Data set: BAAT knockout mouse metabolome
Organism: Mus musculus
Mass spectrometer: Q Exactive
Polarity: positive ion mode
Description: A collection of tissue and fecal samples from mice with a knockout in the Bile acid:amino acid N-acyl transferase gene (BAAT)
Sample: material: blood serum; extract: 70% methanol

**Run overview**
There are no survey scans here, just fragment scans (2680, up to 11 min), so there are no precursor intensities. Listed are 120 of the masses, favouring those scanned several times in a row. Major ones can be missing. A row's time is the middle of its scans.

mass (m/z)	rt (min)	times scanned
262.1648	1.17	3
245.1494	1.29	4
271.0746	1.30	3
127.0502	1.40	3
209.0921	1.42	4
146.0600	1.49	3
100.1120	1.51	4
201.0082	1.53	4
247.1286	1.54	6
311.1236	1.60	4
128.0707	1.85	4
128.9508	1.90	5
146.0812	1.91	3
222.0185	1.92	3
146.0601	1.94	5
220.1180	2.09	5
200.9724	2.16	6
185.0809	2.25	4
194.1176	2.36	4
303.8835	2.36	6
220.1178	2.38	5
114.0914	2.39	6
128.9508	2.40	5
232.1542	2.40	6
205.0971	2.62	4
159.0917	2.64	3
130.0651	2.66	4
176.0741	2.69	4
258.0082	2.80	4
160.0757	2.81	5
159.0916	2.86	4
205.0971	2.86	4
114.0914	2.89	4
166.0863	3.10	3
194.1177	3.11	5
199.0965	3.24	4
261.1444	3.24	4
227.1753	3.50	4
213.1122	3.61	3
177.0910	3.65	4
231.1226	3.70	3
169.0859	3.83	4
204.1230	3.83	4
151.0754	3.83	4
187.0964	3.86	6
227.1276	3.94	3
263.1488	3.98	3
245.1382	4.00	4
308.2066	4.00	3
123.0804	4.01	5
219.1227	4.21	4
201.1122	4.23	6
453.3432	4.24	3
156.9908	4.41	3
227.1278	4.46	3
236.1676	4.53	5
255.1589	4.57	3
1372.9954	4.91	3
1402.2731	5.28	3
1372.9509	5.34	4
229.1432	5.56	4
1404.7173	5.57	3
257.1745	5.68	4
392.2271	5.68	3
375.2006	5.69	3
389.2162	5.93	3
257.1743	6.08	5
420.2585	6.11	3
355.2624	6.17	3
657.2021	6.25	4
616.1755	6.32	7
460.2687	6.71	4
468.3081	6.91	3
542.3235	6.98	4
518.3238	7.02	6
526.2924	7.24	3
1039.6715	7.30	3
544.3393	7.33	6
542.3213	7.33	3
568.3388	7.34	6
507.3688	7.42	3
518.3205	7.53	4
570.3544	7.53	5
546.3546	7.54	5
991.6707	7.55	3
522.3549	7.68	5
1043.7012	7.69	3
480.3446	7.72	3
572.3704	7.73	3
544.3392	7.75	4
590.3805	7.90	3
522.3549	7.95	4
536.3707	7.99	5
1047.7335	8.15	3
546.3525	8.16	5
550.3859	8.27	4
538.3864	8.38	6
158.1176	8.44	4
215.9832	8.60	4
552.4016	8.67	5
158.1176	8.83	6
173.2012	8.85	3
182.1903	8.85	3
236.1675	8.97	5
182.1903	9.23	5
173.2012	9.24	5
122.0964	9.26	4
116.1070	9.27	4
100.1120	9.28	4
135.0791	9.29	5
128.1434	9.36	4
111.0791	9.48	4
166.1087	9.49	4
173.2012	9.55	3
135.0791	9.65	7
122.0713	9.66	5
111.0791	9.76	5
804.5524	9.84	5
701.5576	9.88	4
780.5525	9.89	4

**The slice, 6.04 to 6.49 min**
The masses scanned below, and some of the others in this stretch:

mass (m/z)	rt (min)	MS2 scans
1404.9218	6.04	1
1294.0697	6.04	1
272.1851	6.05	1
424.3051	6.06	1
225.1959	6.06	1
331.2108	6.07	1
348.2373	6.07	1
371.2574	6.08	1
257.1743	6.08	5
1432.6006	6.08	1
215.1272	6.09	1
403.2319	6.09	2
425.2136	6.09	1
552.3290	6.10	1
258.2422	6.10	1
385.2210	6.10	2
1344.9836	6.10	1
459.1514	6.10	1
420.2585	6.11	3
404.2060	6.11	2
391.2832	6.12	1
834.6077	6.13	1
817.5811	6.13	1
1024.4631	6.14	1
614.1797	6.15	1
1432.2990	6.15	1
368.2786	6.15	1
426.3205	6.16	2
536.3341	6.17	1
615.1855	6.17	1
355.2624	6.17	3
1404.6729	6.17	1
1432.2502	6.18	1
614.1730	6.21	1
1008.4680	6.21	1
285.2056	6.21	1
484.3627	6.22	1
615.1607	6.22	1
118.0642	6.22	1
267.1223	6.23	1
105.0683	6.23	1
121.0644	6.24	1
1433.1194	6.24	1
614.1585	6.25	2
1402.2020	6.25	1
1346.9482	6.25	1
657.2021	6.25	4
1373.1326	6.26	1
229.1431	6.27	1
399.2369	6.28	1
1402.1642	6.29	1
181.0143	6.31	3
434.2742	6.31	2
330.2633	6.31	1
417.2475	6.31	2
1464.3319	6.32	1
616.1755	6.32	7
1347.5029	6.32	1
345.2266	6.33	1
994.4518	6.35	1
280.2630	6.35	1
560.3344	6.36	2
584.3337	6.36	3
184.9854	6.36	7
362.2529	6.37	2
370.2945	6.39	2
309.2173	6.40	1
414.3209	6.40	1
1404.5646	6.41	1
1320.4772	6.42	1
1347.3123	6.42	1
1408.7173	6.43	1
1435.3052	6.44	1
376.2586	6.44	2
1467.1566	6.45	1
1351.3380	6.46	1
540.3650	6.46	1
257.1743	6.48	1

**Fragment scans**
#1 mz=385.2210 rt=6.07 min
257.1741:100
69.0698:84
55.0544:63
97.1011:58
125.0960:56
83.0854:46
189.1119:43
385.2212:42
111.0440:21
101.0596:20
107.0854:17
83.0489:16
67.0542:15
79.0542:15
Tentative composition C20H33O7+. This ion alone may not settle the call. Confidence 0.89.
Peak assignments:
55.0544 = C4H7+
67.0542 = C5H7+
69.0698 = C5H9+
79.0542 = C6H7+
83.0489 = C5H7O+
83.0854 = C6H11+
97.1011 = C7H13+
101.0596 = C5H9O2+
107.0854 = C8H11+
111.0440 = C6H7O2+
125.0960 = C8H13O+
189.1119 = C9H17O4+
257.1741 = C14H25O4+
385.2212 = precursor

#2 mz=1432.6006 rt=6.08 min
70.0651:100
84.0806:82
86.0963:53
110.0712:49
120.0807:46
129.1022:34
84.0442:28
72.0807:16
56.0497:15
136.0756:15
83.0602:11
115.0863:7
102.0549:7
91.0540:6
Small ions: 136.0756 C8H10NO+, 129.1022 C6H13N2O+, 120.0807 C8H10N+, 115.0863 C5H11N2O+, 110.0712 C5H8N3+, 102.0549 C4H8NO2+, 91.0540 C7H7+, 86.0963 C5H12N+, 84.0806 C5H10N+, 84.0442 C4H6NO+, 83.0602 C4H7N2+, 72.0807 C4H10N+, 70.0651 C4H8N+, 56.0497 C3H6N+. Commonly read as 120.0807 (phenylalanine immonium), 110.0712 (histidine immonium), 86.0963 (leucine or isoleucine immonium), though other structures fit.

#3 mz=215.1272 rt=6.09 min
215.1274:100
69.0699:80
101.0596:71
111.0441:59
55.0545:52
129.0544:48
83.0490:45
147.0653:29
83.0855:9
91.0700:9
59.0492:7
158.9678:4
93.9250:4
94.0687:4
Ion C11H19O4+, likely [M+H]+ of C11H18O4; structure open. Confidence 0.87.
Peak assignments:
55.0545 = C4H7+
59.0492 = C3H7O+
69.0699 = C5H9+
83.0490 = C5H7O+
83.0855 = C6H11+
101.0596 = C5H9O2+
111.0441 = C6H7O2+
129.0544 = C6H9O3+ (loss of C5H10O)
147.0653 = C6H11O4+ (loss of C5H8)
215.1274 = precursor
Structure candidates for C11H18O4 [M+H]+, most likely first:
3,3-dimethyl-1,5-dioxacycloundecane-6,11-dione, CC1(C)COC(=O)CCCCC(=O)OC1, p=0.18
1,7-dioxacyclotridecane-8,13-dione, O=C1CCCCC(=O)OCCCCCO1, p=0.15
none of these, p=0.67

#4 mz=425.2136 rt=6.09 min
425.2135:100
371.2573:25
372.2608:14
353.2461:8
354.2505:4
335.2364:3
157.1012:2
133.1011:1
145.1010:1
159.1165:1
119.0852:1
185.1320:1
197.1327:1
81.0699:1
Composition C20H34NaO8+; not identified further. This ion alone may not settle the call.

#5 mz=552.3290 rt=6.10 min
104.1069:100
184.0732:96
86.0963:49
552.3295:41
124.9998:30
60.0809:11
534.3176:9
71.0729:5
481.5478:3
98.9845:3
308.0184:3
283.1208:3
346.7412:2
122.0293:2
A weak lead: LPC 18:2;O2, C26H50NO9P, [M+H]+. Confidence 0.91.
Peak assignments:
60.0809 = C3H10N+
86.0963 = C5H12N+
104.1069 = C5H14NO+
124.9998 = C2H6O4P+
184.0732 = C5H15NO4P+
534.3176 = C26H49NO8P+ (loss of H2O)
552.3295 = precursor

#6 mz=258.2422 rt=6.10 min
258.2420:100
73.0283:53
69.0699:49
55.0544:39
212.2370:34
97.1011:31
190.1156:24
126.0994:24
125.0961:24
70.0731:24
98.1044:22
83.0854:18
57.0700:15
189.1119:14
Ion C15H32NO2+, likely [M+H]+ of C15H31NO2; structure open. Confidence 0.76.
Peak assignments:
55.0544 = C4H7+
57.0700 = C4H9+
69.0699 = C5H9+
73.0283 = C3H5O2+
83.0854 = C6H11+
97.1011 = C7H13+
125.0961 = C8H13O+
212.2370 = C14H30N+ (loss of CH2O2)
258.2420 = precursor
Structure candidates for C15H31NO2 [M+H]+, most likely first:
2-aminopentadecanoic acid, CCCCCCCCCCCCCC(N)C(=O)O, p=0.15
none of these, p=0.85

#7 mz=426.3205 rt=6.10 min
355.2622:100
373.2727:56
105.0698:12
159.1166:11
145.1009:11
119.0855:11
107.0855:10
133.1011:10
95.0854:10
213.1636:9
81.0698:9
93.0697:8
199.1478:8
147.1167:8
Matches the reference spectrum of cholic acid. Formula C24H40O5, ion [M+NH4]+, structure CC(CCC(=O)O)C1CCC2C3C(O)CC4CC(O)CCC4(C)C3CC(O)C12C. (Steroids and steroid derivatives).
Peak assignments:
81.0698 = C6H9+
93.0697 = C7H9+
95.0854 = C7H11+
105.0698 = C8H9+
107.0855 = C8H11+
119.0855 = C9H11+
133.1011 = C10H13+
145.1009 = C11H13+
147.1167 = C11H15+
159.1166 = C12H15+
199.1478 = C15H19+
213.1636 = C16H21+
355.2622 = C24H35O2+
373.2727 = C24H37O3+ (loss of 2 H2O + NH3)

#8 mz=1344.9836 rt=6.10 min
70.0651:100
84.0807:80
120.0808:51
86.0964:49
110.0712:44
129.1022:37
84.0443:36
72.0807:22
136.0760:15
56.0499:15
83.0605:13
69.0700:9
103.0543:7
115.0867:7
Small ions: 136.0760 C8H10NO+, 129.1022 C6H13N2O+, 120.0808 C8H10N+, 115.0867 C5H11N2O+, 110.0712 C5H8N3+, 103.0543 C8H7+, 86.0964 C5H12N+, 84.0807 C5H10N+, 84.0443 C4H6NO+, 83.0605 C4H7N2+, 72.0807 C4H10N+, 70.0651 C4H8N+, 69.0700 C5H9+, 56.0499 C3H6N+. Commonly read as 136.0760 (tyrosine immonium), 120.0808 (phenylalanine immonium), 110.0712 (histidine immonium), though other structures fit.

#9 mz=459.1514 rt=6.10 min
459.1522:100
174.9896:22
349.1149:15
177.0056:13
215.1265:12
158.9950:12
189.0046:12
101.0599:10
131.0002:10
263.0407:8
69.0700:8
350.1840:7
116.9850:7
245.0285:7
Small ions: 101.0599 C5H9O2+, 69.0700 C5H9+.

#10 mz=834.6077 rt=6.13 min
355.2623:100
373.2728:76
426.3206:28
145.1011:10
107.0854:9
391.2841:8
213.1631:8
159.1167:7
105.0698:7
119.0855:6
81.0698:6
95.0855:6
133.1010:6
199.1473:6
Elutes with scan 7, and the two masses fit one molecule, C24H40O5, as [M+NH4]+ there and [2M+NH4]+ here. [2M+NH4]+ of C24H40O5; best candidate, uncertain: cholic acid, CC(CCC(=O)O)C1CCC2C3C(O)CC4CC(O)CCC4(C)C3CC(O)C12C. Confidence 0.53. Likely class: Steroids and steroid derivatives. This ion alone may not settle the call.
Peak assignments:
81.0698 = C6H9+
95.0855 = C7H11+
105.0698 = C8H9+
107.0854 = C8H11+
119.0855 = C9H11+
133.1010 = C10H13+
145.1011 = C11H13+
159.1167 = C12H15+
199.1473 = C15H19+
213.1631 = C16H21+
355.2623 = C24H35O2+
373.2728 = C24H37O3+
391.2841 = C24H39O4+
426.3206 = C24H44NO5+

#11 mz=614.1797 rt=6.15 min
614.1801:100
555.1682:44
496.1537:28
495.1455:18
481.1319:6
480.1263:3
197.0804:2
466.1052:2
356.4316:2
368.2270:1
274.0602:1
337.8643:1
Tentative formulas, best first: C29H32N3O10S+, score 0.13.

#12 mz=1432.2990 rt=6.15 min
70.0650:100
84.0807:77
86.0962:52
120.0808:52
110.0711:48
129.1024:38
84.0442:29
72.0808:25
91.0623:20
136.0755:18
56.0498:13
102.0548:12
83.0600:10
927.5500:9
Small ions: 136.0755 C8H10NO+, 129.1024 C6H13N2O+, 120.0808 C8H10N+, 110.0711 C5H8N3+, 102.0548 C4H8NO2+, 86.0962 C5H12N+, 84.0807 C5H10N+, 84.0442 C4H6NO+, 83.0600 C4H7N2+, 72.0808 C4H10N+, 70.0650 C4H8N+, 56.0498 C3H6N+. Commonly read as 136.0755 (tyrosine immonium), 120.0808 (phenylalanine immonium), 110.0711 (histidine immonium), though other structures fit.

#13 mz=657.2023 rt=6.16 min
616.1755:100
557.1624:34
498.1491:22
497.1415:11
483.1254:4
Tentative formulas, best first: C42H29N2O6+, score 0.09.

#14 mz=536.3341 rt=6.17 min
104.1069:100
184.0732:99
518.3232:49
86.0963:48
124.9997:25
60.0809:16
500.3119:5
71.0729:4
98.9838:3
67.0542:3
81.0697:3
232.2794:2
A weak lead: LPC 18:2;O, C26H50NO8P, [M+H]+. Confidence 0.94.
Peak assignments:
60.0809 = C3H10N+
86.0963 = C5H12N+
104.1069 = C5H14NO+
124.9997 = C2H6O4P+
184.0732 = C5H15NO4P+
500.3119 = C26H47NO6P+ (loss of 2 H2O)
518.3232 = C26H49NO7P+ (loss of H2O)

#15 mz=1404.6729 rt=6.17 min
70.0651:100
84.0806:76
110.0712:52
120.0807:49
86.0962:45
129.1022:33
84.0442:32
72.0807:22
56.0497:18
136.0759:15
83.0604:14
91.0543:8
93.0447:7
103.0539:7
Small ions: 136.0759 C8H10NO+, 129.1022 C6H13N2O+, 120.0807 C8H10N+, 110.0712 C5H8N3+, 103.0539 C8H7+, 93.0447 C5H5N2+, 91.0543 C7H7+, 86.0962 C5H12N+, 84.0806 C5H10N+, 84.0442 C4H6NO+, 83.0604 C4H7N2+, 72.0807 C4H10N+, 70.0651 C4H8N+, 56.0497 C3H6N+. Commonly read as 120.0807 (phenylalanine immonium), 110.0712 (histidine immonium), 86.0962 (leucine or isoleucine immonium), though other structures fit.

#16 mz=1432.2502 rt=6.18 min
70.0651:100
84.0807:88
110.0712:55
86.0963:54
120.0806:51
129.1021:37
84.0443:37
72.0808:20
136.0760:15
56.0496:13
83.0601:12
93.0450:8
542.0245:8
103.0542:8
Small ions: 136.0760 C8H10NO+, 129.1021 C6H13N2O+, 120.0806 C8H10N+, 110.0712 C5H8N3+, 103.0542 C8H7+, 93.0450 C5H5N2+, 86.0963 C5H12N+, 84.0807 C5H10N+, 84.0443 C4H6NO+, 83.0601 C4H7N2+, 72.0808 C4H10N+, 70.0651 C4H8N+, 56.0496 C3H6N+. Commonly read as 136.0760 (tyrosine immonium), 120.0806 (phenylalanine immonium), 110.0712 (histidine immonium), though other structures fit.

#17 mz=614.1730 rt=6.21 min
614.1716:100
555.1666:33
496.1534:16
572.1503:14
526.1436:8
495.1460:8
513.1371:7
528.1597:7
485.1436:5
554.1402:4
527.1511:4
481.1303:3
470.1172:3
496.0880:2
Tentative formulas, best first: C34H27F3N3O3S+, score 0.29.

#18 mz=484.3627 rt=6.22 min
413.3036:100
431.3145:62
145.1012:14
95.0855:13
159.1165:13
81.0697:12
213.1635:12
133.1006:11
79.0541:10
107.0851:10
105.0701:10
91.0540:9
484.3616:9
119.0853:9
Ion C27H50NO6+, likely [M+NH4]+ of C27H46O6; structure open. Confidence 0.96. Likely class: Steroids and steroid derivatives.
Peak assignments:
79.0541 = C6H7+
81.0697 = C6H9+
91.0540 = C7H7+
95.0855 = C7H11+
105.0701 = C8H9+
107.0851 = C8H11+
119.0853 = C9H11+
133.1006 = C10H13+
145.1012 = C11H13+
159.1165 = C12H15+
213.1635 = C16H21+
413.3036 = C27H41O3+
431.3145 = C27H43O4+ (loss of 2 H2O + NH3)
484.3616 = precursor
Structure candidates for C27H46O6 [M+NH4]+, most likely first:
CC(CCC(O)C(C)C(=O)O)C1CCC2C3C(O)CC4CC(O)CCC4(C)C3CC(O)C12C, p=0.16
CC(CCCC(CO)C(=O)O)C1CCC2C3C(O)CC4CC(O)CCC4(C)C3CC(O)C12C, p=0.15
CC(CC(O)CC(C)C1CCC2C3C(O)CC4CC(O)CCC4(C)C3CC(O)C12C)C(=O)O, p=0.09
CC(CCCC(C)C1CCC2C3C(O)C(O)C4CC(O)CCC4(C)C3CC(O)C12C)C(=O)O, p=0.04
CC(CCC(O)C(C)C1CCC2C3C(O)CC4CC(O)CCC4(C)C3CC(O)C12C)C(=O)O, p=0.03
none of these, p=0.53

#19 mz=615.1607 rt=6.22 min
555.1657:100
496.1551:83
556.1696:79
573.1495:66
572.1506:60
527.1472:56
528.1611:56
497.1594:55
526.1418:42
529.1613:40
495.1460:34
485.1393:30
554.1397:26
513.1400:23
Precursor loses C2H2O to 573.1495, C3H2O3 to 529.1613.

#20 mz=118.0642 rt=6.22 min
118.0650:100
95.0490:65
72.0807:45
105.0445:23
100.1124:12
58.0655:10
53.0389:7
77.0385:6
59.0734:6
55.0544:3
Small ions: 77.0385 C6H5+, 55.0544 C4H7+, 53.0389 C4H5+.

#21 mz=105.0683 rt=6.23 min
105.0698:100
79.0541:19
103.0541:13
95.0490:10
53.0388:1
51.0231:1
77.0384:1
Composition C8H9+; not identified further.

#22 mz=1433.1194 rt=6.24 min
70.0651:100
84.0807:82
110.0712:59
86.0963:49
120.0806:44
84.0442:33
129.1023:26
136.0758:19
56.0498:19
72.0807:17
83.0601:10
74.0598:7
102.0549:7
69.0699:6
Small ions: 136.0758 C8H10NO+, 129.1023 C6H13N2O+, 120.0806 C8H10N+, 110.0712 C5H8N3+, 102.0549 C4H8NO2+, 86.0963 C5H12N+, 84.0807 C5H10N+, 84.0442 C4H6NO+, 83.0601 C4H7N2+, 74.0598 C3H8NO+, 72.0807 C4H10N+, 70.0651 C4H8N+, 69.0699 C5H9+, 56.0498 C3H6N+. Commonly read as 136.0758 (tyrosine immonium), 120.0806 (phenylalanine immonium), 110.0712 (histidine immonium), though other structures fit.

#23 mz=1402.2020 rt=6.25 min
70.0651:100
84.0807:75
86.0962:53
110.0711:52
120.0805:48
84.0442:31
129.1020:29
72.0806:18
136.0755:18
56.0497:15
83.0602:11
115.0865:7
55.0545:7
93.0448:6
Small ions: 136.0755 C8H10NO+, 129.1020 C6H13N2O+, 120.0805 C8H10N+, 115.0865 C5H11N2O+, 110.0711 C5H8N3+, 93.0448 C5H5N2+, 86.0962 C5H12N+, 84.0807 C5H10N+, 84.0442 C4H6NO+, 83.0602 C4H7N2+, 72.0806 C4H10N+, 70.0651 C4H8N+, 56.0497 C3H6N+, 55.0545 C4H7+. Commonly read as 136.0755 (tyrosine immonium), 120.0805 (phenylalanine immonium), 110.0711 (histidine immonium), though other structures fit.

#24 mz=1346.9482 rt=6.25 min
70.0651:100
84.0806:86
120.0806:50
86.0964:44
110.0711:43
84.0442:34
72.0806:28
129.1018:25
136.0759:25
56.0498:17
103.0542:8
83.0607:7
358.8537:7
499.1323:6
Small ions: 136.0759 C8H10NO+, 129.1018 C6H13N2O+, 120.0806 C8H10N+, 110.0711 C5H8N3+, 103.0542 C8H7+, 86.0964 C5H12N+, 84.0806 C5H10N+, 84.0442 C4H6NO+, 83.0607 C4H7N2+, 72.0806 C4H10N+, 70.0651 C4H8N+, 56.0498 C3H6N+. Commonly read as 136.0759 (tyrosine immonium), 120.0806 (phenylalanine immonium), 110.0711 (histidine immonium), though other structures fit.

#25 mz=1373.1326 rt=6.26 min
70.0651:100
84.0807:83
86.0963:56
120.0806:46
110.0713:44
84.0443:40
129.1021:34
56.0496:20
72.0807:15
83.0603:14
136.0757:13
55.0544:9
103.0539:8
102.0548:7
Small ions: 136.0757 C8H10NO+, 129.1021 C6H13N2O+, 120.0806 C8H10N+, 110.0713 C5H8N3+, 103.0539 C8H7+, 102.0548 C4H8NO2+, 86.0963 C5H12N+, 84.0807 C5H10N+, 84.0443 C4H6NO+, 83.0603 C4H7N2+, 72.0807 C4H10N+, 70.0651 C4H8N+, 56.0496 C3H6N+, 55.0544 C4H7+. Commonly read as 120.0806 (phenylalanine immonium), 110.0713 (histidine immonium), 86.0963 (leucine or isoleucine immonium), though other structures fit.

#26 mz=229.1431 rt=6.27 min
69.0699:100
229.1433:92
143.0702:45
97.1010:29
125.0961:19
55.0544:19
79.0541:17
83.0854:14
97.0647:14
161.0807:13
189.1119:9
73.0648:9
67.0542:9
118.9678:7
Ion C12H21O4+, likely [M+H]+ of C12H20O4; structure open. Confidence 0.85.
Peak assignments:
55.0544 = C4H7+
67.0542 = C5H7+
69.0699 = C5H9+
73.0648 = C4H9O+
79.0541 = C6H7+
83.0854 = C6H11+
97.0647 = C6H9O+
97.1010 = C7H13+
125.0961 = C8H13O+
143.0702 = C7H11O3+ (loss of C5H10O)
161.0807 = C7H13O4+ (loss of C5H8)
189.1119 = C9H17O4+ (loss of C3H4)
229.1433 = precursor
Structure candidates for C12H20O4 [M+H]+, most likely first:
1,7-dioxacyclotetradecane-8,14-dione, O=C1CCCCCC(=O)OCCCCCO1, p=0.22
CC1(C)COC(=O)CCCCCC(=O)OC1 (in silico), p=0.05
none of these, p=0.73

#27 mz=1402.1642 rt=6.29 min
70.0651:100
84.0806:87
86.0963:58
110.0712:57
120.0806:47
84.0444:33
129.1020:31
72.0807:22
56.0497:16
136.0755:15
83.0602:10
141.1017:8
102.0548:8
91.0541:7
Small ions: 136.0755 C8H10NO+, 129.1020 C6H13N2O+, 120.0806 C8H10N+, 110.0712 C5H8N3+, 102.0548 C4H8NO2+, 91.0541 C7H7+, 86.0963 C5H12N+, 84.0806 C5H10N+, 84.0444 C4H6NO+, 83.0602 C4H7N2+, 72.0807 C4H10N+, 70.0651 C4H8N+, 56.0497 C3H6N+. Commonly read as 136.0755 (tyrosine immonium), 120.0806 (phenylalanine immonium), 110.0712 (histidine immonium), though other structures fit.

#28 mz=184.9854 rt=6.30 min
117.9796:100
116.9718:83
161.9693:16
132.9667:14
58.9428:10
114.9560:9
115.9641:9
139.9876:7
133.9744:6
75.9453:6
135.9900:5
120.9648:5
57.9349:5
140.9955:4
Reads as inorganic or metal-containing ion. Confidence 0.80.

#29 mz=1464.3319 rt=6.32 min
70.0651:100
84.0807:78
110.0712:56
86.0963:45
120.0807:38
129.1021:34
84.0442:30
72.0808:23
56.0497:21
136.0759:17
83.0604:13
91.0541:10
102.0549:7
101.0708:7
Small ions: 136.0759 C8H10NO+, 129.1021 C6H13N2O+, 120.0807 C8H10N+, 110.0712 C5H8N3+, 102.0549 C4H8NO2+, 101.0708 C4H9N2O+, 91.0541 C7H7+, 86.0963 C5H12N+, 84.0807 C5H10N+, 84.0442 C4H6NO+, 83.0604 C4H7N2+, 72.0808 C4H10N+, 70.0651 C4H8N+, 56.0497 C3H6N+. Commonly read as 136.0759 (tyrosine immonium), 120.0807 (phenylalanine immonium), 110.0712 (histidine immonium), though other structures fit.

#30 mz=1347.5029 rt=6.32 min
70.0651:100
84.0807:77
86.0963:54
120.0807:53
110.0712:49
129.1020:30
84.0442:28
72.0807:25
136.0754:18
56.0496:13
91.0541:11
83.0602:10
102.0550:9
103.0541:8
Small ions: 136.0754 C8H10NO+, 129.1020 C6H13N2O+, 120.0807 C8H10N+, 110.0712 C5H8N3+, 103.0541 C8H7+, 102.0550 C4H8NO2+, 91.0541 C7H7+, 86.0963 C5H12N+, 84.0807 C5H10N+, 84.0442 C4H6NO+, 83.0602 C4H7N2+, 72.0807 C4H10N+, 70.0651 C4H8N+, 56.0496 C3H6N+. Commonly read as 136.0754 (tyrosine immonium), 120.0807 (phenylalanine immonium), 110.0712 (histidine immonium), though other structures fit.

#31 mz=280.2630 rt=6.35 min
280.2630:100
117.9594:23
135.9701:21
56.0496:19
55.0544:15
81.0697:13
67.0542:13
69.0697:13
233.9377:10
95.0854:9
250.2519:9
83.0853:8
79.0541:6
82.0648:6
Composition C18H34NO+; not identified further. Confidence 0.96.
Peak assignments:
55.0544 = C4H7+
56.0496 = C3H6N+
67.0542 = C5H7+
69.0697 = C5H9+
79.0541 = C6H7+
81.0697 = C6H9+
82.0648 = C5H8N+
83.0853 = C6H11+
95.0854 = C7H11+
250.2519 = C17H32N+ (loss of CH2O)
280.2630 = precursor

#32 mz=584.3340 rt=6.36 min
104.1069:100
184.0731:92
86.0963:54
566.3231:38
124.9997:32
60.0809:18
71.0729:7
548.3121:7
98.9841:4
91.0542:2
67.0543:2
A weak lead: LPC 22:6;O, C30H50NO8P, [M+H]+. Confidence 0.59.
Peak assignments:
60.0809 = C3H10N+
86.0963 = C5H12N+
98.9841 = H4O4P+
104.1069 = C5H14NO+
124.9997 = C2H6O4P+
184.0731 = C5H15NO4P+
548.3121 = C30H47NO6P+ (loss of 2 H2O)
566.3231 = C30H49NO7P+ (loss of H2O)

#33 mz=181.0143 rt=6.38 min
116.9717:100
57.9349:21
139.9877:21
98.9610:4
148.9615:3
Reads as inorganic or metal-containing ion. Confidence 0.80.

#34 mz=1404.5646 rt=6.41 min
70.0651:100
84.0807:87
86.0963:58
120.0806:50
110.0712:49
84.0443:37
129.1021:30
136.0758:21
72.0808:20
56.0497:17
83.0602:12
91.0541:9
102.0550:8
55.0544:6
Small ions: 136.0758 C8H10NO+, 129.1021 C6H13N2O+, 120.0806 C8H10N+, 110.0712 C5H8N3+, 102.0550 C4H8NO2+, 91.0541 C7H7+, 86.0963 C5H12N+, 84.0807 C5H10N+, 84.0443 C4H6NO+, 83.0602 C4H7N2+, 72.0808 C4H10N+, 70.0651 C4H8N+, 56.0497 C3H6N+, 55.0544 C4H7+. Commonly read as 136.0758 (tyrosine immonium), 120.0806 (phenylalanine immonium), 110.0712 (histidine immonium), though other structures fit.

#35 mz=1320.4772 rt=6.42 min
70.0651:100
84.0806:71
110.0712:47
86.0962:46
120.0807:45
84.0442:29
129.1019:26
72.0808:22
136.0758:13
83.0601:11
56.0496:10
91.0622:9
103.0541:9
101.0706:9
Small ions: 136.0758 C8H10NO+, 129.1019 C6H13N2O+, 120.0807 C8H10N+, 110.0712 C5H8N3+, 103.0541 C8H7+, 101.0706 C4H9N2O+, 86.0962 C5H12N+, 84.0806 C5H10N+, 84.0442 C4H6NO+, 83.0601 C4H7N2+, 72.0808 C4H10N+, 70.0651 C4H8N+, 56.0496 C3H6N+. Commonly read as 120.0807 (phenylalanine immonium), 110.0712 (histidine immonium), 86.0962 (leucine or isoleucine immonium), though other structures fit.

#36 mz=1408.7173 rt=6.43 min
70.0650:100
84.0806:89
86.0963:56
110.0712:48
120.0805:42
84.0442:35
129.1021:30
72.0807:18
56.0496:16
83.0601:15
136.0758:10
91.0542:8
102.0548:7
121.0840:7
Small ions: 136.0758 C8H10NO+, 129.1021 C6H13N2O+, 120.0805 C8H10N+, 110.0712 C5H8N3+, 102.0548 C4H8NO2+, 91.0542 C7H7+, 86.0963 C5H12N+, 84.0806 C5H10N+, 84.0442 C4H6NO+, 83.0601 C4H7N2+, 72.0807 C4H10N+, 70.0650 C4H8N+, 56.0496 C3H6N+. Commonly read as 120.0805 (phenylalanine immonium), 110.0712 (histidine immonium), 86.0963 (leucine or isoleucine immonium), though other structures fit.

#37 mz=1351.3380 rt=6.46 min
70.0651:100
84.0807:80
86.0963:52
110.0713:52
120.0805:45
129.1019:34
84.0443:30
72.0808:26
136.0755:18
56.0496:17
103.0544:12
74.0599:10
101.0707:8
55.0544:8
Small ions: 136.0755 C8H10NO+, 129.1019 C6H13N2O+, 120.0805 C8H10N+, 110.0713 C5H8N3+, 103.0544 C8H7+, 101.0707 C4H9N2O+, 86.0963 C5H12N+, 84.0807 C5H10N+, 84.0443 C4H6NO+, 74.0599 C3H8NO+, 72.0808 C4H10N+, 70.0651 C4H8N+, 56.0496 C3H6N+, 55.0544 C4H7+. Commonly read as 136.0755 (tyrosine immonium), 120.0805 (phenylalanine immonium), 110.0713 (histidine immonium), though other structures fit.

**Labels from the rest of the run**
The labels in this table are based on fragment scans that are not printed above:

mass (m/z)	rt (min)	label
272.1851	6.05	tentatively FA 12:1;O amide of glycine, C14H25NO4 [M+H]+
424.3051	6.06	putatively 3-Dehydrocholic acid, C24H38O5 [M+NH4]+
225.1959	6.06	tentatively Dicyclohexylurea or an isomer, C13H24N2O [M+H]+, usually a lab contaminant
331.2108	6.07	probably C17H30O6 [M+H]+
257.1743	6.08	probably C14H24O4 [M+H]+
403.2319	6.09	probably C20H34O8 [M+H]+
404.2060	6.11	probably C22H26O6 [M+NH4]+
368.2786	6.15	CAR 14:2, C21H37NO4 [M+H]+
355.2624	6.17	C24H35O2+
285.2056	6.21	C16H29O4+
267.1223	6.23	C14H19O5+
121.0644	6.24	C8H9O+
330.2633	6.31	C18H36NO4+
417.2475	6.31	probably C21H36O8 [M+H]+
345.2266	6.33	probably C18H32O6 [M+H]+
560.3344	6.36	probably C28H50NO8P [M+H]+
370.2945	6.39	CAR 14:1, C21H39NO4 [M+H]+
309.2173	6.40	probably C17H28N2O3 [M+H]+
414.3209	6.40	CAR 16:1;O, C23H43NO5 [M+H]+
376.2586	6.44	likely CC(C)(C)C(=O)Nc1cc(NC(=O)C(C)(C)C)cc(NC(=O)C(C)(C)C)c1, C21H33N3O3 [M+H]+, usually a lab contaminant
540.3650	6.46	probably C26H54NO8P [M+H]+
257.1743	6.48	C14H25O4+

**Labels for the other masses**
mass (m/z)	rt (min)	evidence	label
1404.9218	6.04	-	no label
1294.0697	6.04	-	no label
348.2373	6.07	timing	probably [M+NH4]+ of the molecule that gives 331.2108 (C17H30O6)
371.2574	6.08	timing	probably [M+H-2H2O]+ of the molecule that gives 424.3051 (putatively 3-Dehydrocholic acid)
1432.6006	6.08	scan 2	no label
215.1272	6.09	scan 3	probably C11H18O4 [M+H]+
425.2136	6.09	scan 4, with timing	probably [M+Na]+ of the molecule that gives 403.2319 (C20H34O8)
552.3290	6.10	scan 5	tentatively LPC 18:2;O2, C26H50NO9P [M+H]+
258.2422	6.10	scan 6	probably C15H31NO2 [M+H]+
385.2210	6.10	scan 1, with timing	probably [M+H-H2O]+ of the molecule that gives 403.2319 (C20H34O8)
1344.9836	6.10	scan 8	no label
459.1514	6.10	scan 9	no label
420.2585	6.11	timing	probably [M+NH4]+ of the molecule that gives 403.2319 (C20H34O8)
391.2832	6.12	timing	probably [M+H-H2O]+ of the molecule that gives 426.3205 (putatively cholic acid)
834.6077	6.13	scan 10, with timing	probably [2M+NH4]+ of the molecule that gives 426.3205 (putatively cholic acid)
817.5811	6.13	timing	probably [2M+H]+ of the molecule that gives 426.3205 (putatively cholic acid)
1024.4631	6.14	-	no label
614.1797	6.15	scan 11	no label
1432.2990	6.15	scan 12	no label
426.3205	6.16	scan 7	putatively cholic acid, C24H40O5 [M+NH4]+
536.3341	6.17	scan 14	tentatively LPC 18:2;O, C26H50NO8P [M+H]+
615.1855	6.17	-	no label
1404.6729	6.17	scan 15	no label
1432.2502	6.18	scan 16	no label
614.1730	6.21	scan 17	no label
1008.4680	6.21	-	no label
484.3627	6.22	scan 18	probably C27H46O6 [M+NH4]+
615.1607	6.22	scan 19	no label
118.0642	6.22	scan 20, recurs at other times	no label (perhaps background, or a peak's tail)
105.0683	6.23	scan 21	probably C8H9+
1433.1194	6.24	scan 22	no label
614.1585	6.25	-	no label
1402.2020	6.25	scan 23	no label
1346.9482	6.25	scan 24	no label
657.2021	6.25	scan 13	no label
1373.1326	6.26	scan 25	no label
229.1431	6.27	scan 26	probably C12H20O4 [M+H]+
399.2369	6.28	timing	probably [M+H-H2O]+ of the molecule that gives 417.2475 (C21H36O8)
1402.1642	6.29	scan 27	no label
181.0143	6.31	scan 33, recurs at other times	probably an inorganic or metal-containing ion (perhaps background, or a peak's tail)
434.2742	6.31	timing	probably [M+NH4]+ of the molecule that gives 417.2475 (C21H36O8)
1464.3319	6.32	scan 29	no label
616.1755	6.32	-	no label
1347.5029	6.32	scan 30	no label
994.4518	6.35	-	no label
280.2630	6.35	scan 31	C18H34NO+
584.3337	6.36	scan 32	tentatively LPC 22:6;O, C30H50NO8P [M+H]+
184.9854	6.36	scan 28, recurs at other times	probably an inorganic or metal-containing ion (perhaps background, or a peak's tail)
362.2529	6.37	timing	probably [M+NH4]+ of the molecule that gives 345.2266 (C18H32O6)
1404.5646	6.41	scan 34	no label
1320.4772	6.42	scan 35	no label
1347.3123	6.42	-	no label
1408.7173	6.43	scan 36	no label
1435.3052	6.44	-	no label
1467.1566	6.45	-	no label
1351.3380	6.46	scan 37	no label

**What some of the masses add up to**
- At 6.06 min, 2 masses probably come from one molecule, putatively 3-Dehydrocholic acid (C24H38O5): 424.3051 [M+NH4]+ and 371.2574 [M+H-2H2O]+.
- At 6.07 min, 2 masses probably come from one molecule, C17H30O6: 331.2108 [M+H]+ and 348.2373 [M+NH4]+.
- At 6.09 min, 4 masses probably come from one molecule, C20H34O8: 403.2319 [M+H]+, 425.2136 [M+Na]+, 420.2585 [M+NH4]+ and 385.2210 [M+H-H2O]+.
- At 6.16 min, 4 masses probably come from one molecule, putatively cholic acid (C24H40O5): 426.3205 [M+NH4]+, 391.2832 [M+H-H2O]+, 817.5811 [2M+H]+ and 834.6077 [2M+NH4]+.
- At 6.31 min, 3 masses probably come from one molecule, C21H36O8: 417.2475 [M+H]+, 434.2742 [M+NH4]+ and 399.2369 [M+H-H2O]+.
- At 6.33 min, 2 masses probably come from one molecule, C18H32O6: 345.2266 [M+H]+ and 362.2529 [M+NH4]+.